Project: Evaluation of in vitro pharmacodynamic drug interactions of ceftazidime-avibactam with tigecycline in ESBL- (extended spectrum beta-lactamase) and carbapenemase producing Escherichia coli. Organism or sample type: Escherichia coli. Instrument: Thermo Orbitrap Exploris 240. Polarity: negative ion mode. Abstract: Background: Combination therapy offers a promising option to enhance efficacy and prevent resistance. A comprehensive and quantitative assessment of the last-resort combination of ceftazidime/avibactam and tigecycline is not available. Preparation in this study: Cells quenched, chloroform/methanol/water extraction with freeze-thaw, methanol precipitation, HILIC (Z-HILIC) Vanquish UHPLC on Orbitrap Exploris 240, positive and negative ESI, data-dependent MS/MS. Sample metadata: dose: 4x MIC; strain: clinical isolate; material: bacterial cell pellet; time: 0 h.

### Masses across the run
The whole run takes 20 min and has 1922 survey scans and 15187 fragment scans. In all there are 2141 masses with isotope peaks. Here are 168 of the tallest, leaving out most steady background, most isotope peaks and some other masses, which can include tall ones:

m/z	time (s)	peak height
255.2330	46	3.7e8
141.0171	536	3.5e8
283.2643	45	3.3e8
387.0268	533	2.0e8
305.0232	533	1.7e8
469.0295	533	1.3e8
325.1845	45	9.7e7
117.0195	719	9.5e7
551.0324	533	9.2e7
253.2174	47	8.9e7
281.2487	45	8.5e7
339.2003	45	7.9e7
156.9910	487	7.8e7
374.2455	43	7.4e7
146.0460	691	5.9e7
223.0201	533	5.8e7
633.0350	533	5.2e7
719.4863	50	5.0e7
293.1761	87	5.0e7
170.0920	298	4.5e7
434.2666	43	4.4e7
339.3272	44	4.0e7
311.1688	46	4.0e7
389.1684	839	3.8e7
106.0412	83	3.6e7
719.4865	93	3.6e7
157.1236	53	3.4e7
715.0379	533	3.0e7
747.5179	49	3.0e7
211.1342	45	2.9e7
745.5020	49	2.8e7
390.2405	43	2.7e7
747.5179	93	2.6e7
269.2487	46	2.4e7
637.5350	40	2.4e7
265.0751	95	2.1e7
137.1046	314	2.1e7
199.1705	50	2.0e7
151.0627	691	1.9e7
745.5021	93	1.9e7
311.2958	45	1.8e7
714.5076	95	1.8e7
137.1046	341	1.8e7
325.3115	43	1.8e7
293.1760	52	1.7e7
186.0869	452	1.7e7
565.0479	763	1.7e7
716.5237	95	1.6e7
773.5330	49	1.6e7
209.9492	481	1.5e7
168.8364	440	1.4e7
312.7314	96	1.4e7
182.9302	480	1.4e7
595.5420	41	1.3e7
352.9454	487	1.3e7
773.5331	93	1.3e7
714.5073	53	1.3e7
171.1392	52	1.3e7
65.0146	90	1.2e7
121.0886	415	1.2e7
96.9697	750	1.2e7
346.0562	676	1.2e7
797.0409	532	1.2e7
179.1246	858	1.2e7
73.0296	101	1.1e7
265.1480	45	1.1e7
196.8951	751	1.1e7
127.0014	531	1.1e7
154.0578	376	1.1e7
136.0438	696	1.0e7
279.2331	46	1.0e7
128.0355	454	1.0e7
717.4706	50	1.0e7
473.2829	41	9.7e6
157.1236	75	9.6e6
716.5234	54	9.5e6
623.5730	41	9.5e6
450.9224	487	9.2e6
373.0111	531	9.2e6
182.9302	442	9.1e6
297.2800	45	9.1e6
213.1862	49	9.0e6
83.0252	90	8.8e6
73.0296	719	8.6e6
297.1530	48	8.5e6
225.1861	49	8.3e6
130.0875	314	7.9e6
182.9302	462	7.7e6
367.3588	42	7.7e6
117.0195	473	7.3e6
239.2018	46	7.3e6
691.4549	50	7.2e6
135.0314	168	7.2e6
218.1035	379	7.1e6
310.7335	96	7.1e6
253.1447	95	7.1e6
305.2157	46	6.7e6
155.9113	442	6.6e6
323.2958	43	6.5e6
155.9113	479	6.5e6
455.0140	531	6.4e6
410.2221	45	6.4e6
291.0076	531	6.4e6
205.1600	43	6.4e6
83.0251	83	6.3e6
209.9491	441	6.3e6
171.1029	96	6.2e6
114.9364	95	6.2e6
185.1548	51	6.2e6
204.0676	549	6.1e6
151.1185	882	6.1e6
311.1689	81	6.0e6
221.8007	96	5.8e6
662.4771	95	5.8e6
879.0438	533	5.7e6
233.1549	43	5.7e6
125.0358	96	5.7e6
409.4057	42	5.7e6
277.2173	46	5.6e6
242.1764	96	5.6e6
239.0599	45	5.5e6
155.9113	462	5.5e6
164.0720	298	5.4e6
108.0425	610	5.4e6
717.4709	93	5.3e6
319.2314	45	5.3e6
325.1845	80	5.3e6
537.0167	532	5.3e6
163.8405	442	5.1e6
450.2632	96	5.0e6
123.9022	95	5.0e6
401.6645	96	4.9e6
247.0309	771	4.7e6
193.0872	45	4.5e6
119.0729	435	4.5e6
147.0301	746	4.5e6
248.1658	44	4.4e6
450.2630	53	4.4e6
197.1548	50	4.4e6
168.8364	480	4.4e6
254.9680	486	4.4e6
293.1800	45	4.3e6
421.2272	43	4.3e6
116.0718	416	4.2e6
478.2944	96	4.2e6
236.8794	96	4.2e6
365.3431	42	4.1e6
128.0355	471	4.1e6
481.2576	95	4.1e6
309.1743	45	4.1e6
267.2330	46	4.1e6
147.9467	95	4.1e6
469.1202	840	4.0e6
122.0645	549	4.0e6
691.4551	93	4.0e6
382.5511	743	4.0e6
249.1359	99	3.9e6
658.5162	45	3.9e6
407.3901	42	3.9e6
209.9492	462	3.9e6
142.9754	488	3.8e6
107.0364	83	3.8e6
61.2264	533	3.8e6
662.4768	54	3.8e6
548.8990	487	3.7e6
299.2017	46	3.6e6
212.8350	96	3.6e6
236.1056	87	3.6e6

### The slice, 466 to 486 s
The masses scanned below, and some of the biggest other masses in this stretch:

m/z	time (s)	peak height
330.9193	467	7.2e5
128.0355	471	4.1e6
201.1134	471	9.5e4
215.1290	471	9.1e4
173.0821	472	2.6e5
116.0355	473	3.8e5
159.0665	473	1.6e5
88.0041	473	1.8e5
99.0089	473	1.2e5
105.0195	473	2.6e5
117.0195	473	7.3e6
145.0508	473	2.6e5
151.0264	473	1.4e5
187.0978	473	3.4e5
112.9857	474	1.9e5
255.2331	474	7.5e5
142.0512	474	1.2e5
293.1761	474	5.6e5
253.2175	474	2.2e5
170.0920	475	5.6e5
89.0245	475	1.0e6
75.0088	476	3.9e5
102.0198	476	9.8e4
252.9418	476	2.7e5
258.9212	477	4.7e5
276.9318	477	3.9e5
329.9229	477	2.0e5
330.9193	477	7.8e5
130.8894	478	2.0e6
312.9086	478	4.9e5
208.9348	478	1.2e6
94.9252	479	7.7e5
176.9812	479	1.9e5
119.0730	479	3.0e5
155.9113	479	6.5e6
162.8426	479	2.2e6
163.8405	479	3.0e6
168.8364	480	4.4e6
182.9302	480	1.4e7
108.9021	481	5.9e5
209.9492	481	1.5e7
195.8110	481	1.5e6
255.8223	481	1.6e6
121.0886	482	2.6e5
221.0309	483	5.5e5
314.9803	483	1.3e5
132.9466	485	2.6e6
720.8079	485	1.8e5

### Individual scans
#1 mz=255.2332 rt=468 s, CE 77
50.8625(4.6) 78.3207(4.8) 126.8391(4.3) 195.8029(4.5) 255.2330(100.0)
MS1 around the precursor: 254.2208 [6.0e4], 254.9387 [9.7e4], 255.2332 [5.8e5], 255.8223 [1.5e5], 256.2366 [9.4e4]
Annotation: Best ion formula, uncertain: C16H31O2-. This scan alone may not settle the call.

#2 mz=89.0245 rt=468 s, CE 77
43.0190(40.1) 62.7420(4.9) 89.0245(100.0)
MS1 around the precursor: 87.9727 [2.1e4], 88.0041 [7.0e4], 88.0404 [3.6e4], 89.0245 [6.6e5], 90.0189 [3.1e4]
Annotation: The ion is C3H5O3-. This scan alone may not settle the call. Confidence 0.98.
Fragment ions: 43.0190 C2H3O- (CH2O2 lost) | 89.0245 precursor

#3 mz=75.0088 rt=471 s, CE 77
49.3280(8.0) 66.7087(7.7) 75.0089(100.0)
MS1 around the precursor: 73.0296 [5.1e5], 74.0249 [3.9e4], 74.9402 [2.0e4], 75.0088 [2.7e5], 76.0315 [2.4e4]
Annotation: The ion is C2H3O3-. This scan alone may not settle the call.

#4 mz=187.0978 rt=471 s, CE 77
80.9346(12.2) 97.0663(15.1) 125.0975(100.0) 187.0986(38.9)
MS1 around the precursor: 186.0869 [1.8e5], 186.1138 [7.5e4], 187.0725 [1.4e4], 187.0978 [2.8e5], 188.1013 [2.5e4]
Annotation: Ion C9H15O4-, likely [M-H]- of C9H16O4; structure open. Confidence 0.88.
Candidates for C9H16O4 [M-H]-, with the chance of each: Azelaic acid, O=C(O)CCCCCCCC(=O)O, p=0.41 | none of these, p=0.59
Fragment ions: 97.0663 C6H9O- (C3H6O3 lost) | 125.0975 C8H13O- (CH2O3 lost) | 187.0986 precursor

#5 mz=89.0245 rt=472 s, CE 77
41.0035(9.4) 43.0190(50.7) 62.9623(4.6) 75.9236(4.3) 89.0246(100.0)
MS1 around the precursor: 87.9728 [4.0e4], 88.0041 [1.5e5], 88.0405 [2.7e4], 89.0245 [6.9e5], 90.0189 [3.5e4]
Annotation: The ion is C3H5O3-. Confidence 1.00.
Fragment ions: 41.0035 C2HO- (CH4O2 lost) | 43.0190 C2H3O- (CH2O2 lost) | 89.0246 precursor

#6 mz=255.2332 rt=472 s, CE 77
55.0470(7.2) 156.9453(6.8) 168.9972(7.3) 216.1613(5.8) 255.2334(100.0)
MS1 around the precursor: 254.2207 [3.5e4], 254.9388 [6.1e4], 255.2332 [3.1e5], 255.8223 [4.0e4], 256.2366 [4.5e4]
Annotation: Best ion formula, uncertain: C16H31O2-.

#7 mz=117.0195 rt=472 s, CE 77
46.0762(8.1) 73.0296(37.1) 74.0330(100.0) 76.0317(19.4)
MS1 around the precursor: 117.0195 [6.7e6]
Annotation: Ion C4H5O4-, likely [M-H]- of C4H6O4; structure open. Some main peaks are unassigned, so the spectrum may be mixed.

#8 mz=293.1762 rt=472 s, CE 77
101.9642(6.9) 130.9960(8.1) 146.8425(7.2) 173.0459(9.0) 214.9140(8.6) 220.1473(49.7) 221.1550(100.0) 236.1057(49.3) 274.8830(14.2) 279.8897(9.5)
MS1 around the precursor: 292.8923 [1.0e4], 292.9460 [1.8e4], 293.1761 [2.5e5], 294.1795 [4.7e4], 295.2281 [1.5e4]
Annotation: Tentative formulas, best first: C17H25O4- 0.83.

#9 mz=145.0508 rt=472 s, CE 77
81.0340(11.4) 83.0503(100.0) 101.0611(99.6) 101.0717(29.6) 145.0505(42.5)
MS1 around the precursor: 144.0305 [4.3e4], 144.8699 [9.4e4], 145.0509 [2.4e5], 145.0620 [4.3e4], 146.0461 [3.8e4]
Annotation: The ion is C6H9O4-. Confidence 1.00. Class: Fatty Acyls.
Fragment ions: 81.0340 C5H5O- (CH2O2 + H2O lost) | 83.0503 C5H7O- (CH2O3 lost) | 101.0611 C5H9O2- (CO2 lost) | 145.0505 precursor

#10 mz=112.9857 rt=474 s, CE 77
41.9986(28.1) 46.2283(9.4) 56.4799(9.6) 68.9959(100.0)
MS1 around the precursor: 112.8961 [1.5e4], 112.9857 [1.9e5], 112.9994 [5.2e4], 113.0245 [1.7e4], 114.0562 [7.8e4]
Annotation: [M-H]- of C2HF3O2; best candidate, uncertain: Trifluoroacetic acid, O=C(O)C(F)(F)F. Confidence 0.64. Class: Carboxylic acids and derivatives.
Candidates for C2HF3O2 [M-H]-, with the chance of each: Trifluoroacetic acid, O=C(O)C(F)(F)F, p=0.64 | none of these, p=0.36
Fragment ions: 68.9959 CF3- (CO2 lost)

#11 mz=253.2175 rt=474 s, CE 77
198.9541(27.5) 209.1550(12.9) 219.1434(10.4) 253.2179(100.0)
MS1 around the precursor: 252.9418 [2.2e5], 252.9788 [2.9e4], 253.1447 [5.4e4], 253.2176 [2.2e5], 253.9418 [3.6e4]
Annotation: The ion is C16H29O2-. The spectrum may be mixed.

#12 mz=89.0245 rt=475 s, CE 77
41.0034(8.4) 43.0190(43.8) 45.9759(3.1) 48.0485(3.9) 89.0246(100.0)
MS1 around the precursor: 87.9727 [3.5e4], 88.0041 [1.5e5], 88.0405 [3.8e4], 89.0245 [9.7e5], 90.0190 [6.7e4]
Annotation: The ion is C3H5O3-. Confidence 1.00.
Fragment ions: 41.0034 C2HO- (CH4O2 lost) | 43.0190 C2H3O- (CH2O2 lost) | 89.0246 precursor

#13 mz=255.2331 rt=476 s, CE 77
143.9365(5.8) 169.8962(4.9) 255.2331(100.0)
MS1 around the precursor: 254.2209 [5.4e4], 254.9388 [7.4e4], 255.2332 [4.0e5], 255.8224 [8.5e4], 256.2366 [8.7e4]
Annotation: Best ion formula, uncertain: C16H31O2-. This scan alone may not settle the call.

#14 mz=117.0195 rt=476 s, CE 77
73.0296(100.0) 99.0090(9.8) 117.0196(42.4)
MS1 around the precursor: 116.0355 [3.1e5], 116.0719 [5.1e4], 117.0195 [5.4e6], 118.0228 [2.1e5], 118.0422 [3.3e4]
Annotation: [M-H]- of C4H6O4; a weak lead is Succinic acid, O=C(O)CCC(=O)O or something close to it. Confidence 0.62.
Candidates for C4H6O4 [M-H]-, with the chance of each: Succinic acid, O=C(O)CCC(=O)O, p=0.47 | none of these, p=0.53
Fragment ions: 73.0296 C3H5O2- (CO2 lost) | 99.0090 C4H3O3- (H2O lost) | 117.0196 precursor

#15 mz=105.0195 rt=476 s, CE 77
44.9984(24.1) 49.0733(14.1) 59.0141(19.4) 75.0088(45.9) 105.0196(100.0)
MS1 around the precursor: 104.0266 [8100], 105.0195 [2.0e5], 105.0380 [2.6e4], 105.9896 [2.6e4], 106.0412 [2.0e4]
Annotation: The ion is C3H5O4-. Confidence 1.00. Class: Organooxygen compounds.
Fragment ions: 44.9984 CHO2- (C2H4O2 lost) | 59.0141 C2H3O2- (CH2O2 lost) | 75.0088 C2H3O3- (CH2O lost) | 105.0196 precursor

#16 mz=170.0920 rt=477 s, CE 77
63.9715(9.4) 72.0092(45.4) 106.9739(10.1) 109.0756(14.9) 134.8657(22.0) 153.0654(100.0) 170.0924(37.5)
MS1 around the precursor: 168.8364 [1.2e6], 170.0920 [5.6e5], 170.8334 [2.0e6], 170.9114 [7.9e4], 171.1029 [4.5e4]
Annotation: Mass differences fit NH3 to 153.0654.

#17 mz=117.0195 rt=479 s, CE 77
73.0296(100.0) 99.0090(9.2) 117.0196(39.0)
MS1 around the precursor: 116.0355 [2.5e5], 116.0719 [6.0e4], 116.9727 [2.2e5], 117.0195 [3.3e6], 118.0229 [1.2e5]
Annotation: [M-H]- of C4H6O4; best candidate, uncertain: Succinic acid, O=C(O)CCC(=O)O. Confidence 0.50.
Candidates for C4H6O4 [M-H]-, with the chance of each: Succinic acid, O=C(O)CCC(=O)O, p=0.50 | none of these, p=0.50
Fragment ions: 73.0296 C3H5O2- (CO2 lost) | 99.0090 C4H3O3- (H2O lost) | 117.0196 precursor

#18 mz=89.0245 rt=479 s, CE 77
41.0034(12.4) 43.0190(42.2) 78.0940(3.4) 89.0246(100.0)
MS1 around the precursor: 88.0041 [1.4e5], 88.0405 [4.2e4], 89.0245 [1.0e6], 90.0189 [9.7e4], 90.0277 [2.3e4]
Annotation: The ion is C3H5O3-. Confidence 1.00.
Fragment ions: 41.0034 C2HO- (CH4O2 lost) | 43.0190 C2H3O- (CH2O2 lost) | 89.0246 precursor

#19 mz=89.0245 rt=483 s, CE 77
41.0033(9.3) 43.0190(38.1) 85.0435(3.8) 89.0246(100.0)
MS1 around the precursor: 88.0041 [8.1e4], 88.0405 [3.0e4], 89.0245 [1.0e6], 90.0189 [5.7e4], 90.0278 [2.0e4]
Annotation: The ion is C3H5O3-. Confidence 1.00.
Fragment ions: 41.0033 C2HO- (CH4O2 lost) | 43.0190 C2H3O- (CH2O2 lost) | 89.0246 precursor

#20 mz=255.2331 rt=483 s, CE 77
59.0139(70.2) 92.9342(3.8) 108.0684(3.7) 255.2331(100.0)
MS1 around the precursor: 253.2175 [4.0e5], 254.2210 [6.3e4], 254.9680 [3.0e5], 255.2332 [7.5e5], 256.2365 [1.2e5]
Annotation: The ion is C16H31O2-. Confidence 0.97.
Candidates for C16H32O2 [M-H]-, with the chance of each: tetradecan-2-yl acetate, CCCCCCCCCCCCC(C)OC(C)=O, p=0.14 | Tetradecyl acetate, CCCCCCCCCCCCCCOC(C)=O, p=0.06 | tetradecan-6-yl acetate, CCCCCCCCC(CCCCC)OC(C)=O, p=0.05 | tetradecan-7-yl acetate, CCCCCCCC(CCCCCC)OC(C)=O, p=0.05 | none of these, p=0.70
Fragment ions: 59.0139 C2H3O2- (C14H28 lost) | 255.2331 precursor

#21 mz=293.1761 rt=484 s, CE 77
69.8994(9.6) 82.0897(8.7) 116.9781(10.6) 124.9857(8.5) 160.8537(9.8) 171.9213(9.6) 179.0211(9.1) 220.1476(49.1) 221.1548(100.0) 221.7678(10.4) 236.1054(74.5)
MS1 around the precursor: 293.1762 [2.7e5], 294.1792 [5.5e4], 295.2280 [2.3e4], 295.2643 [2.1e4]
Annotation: Ion C17H25O4-, likely [M-H]- of C17H26O4; structure open. Confidence 0.96.
Candidates for C17H26O4 [M-H]-, with the chance of each: CC(C)(C)C1=CC(O)(CCC(=O)O)C=C(C(C)(C)C)C1=O, p=0.14 | none of these, p=0.86
Fragment ions: 220.1476 C14H20O2-• | 221.1548 C14H21O2- (C3H4O2 lost) | 236.1054 C13H16O4-•

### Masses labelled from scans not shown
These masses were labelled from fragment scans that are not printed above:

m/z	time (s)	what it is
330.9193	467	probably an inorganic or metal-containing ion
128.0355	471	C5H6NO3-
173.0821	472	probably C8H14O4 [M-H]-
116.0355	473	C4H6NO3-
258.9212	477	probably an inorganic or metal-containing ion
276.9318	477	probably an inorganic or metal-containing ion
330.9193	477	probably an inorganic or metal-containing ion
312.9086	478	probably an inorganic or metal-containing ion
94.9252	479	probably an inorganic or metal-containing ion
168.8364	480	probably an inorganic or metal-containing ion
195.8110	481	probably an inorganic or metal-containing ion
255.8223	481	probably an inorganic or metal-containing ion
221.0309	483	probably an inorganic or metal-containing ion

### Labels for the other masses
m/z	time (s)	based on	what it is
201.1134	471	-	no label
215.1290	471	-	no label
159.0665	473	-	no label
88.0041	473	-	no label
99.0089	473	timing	probably [M-H-H2O]- of the molecule that gives 117.0195 (tentatively Succinic acid or an isomer)
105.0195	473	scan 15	C3H5O4-
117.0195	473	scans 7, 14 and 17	tentatively Succinic acid or an isomer, C4H6O4 [M-H]-
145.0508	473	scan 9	C6H9O4-
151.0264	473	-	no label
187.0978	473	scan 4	probably C9H16O4 [M-H]-
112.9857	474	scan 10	tentatively Trifluoroacetic acid, C2HF3O2 [M-H]-, usually a lab contaminant
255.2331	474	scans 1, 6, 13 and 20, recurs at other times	tentatively C16H31O2- (perhaps background, or a peak's tail)
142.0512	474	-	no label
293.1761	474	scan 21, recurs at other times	probably C17H26O4 [M-H]- (perhaps background, or a peak's tail)
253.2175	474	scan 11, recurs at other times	probably C16H29O2- (the spectrum may be mixed) (perhaps background, or a peak's tail)
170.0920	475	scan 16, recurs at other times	no label (perhaps background, or a peak's tail)
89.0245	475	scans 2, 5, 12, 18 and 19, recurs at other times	probably C3H5O3- (perhaps background, or a peak's tail)
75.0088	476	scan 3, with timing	C2H3O3-, probably an in-source fragment of the molecule that gives 105.0195 (C3H5O4-)
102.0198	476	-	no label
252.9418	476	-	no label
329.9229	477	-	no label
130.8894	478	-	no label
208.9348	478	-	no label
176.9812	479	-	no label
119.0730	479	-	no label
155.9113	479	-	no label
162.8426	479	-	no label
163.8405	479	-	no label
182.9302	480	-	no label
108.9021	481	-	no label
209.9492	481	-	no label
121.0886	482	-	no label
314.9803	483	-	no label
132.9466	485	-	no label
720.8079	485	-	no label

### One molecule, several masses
- At 473 s, 2 masses probably come from one molecule, tentatively Succinic acid or an isomer (C4H6O4): 117.0195 [M-H]- and 99.0089 [M-H-H2O]-.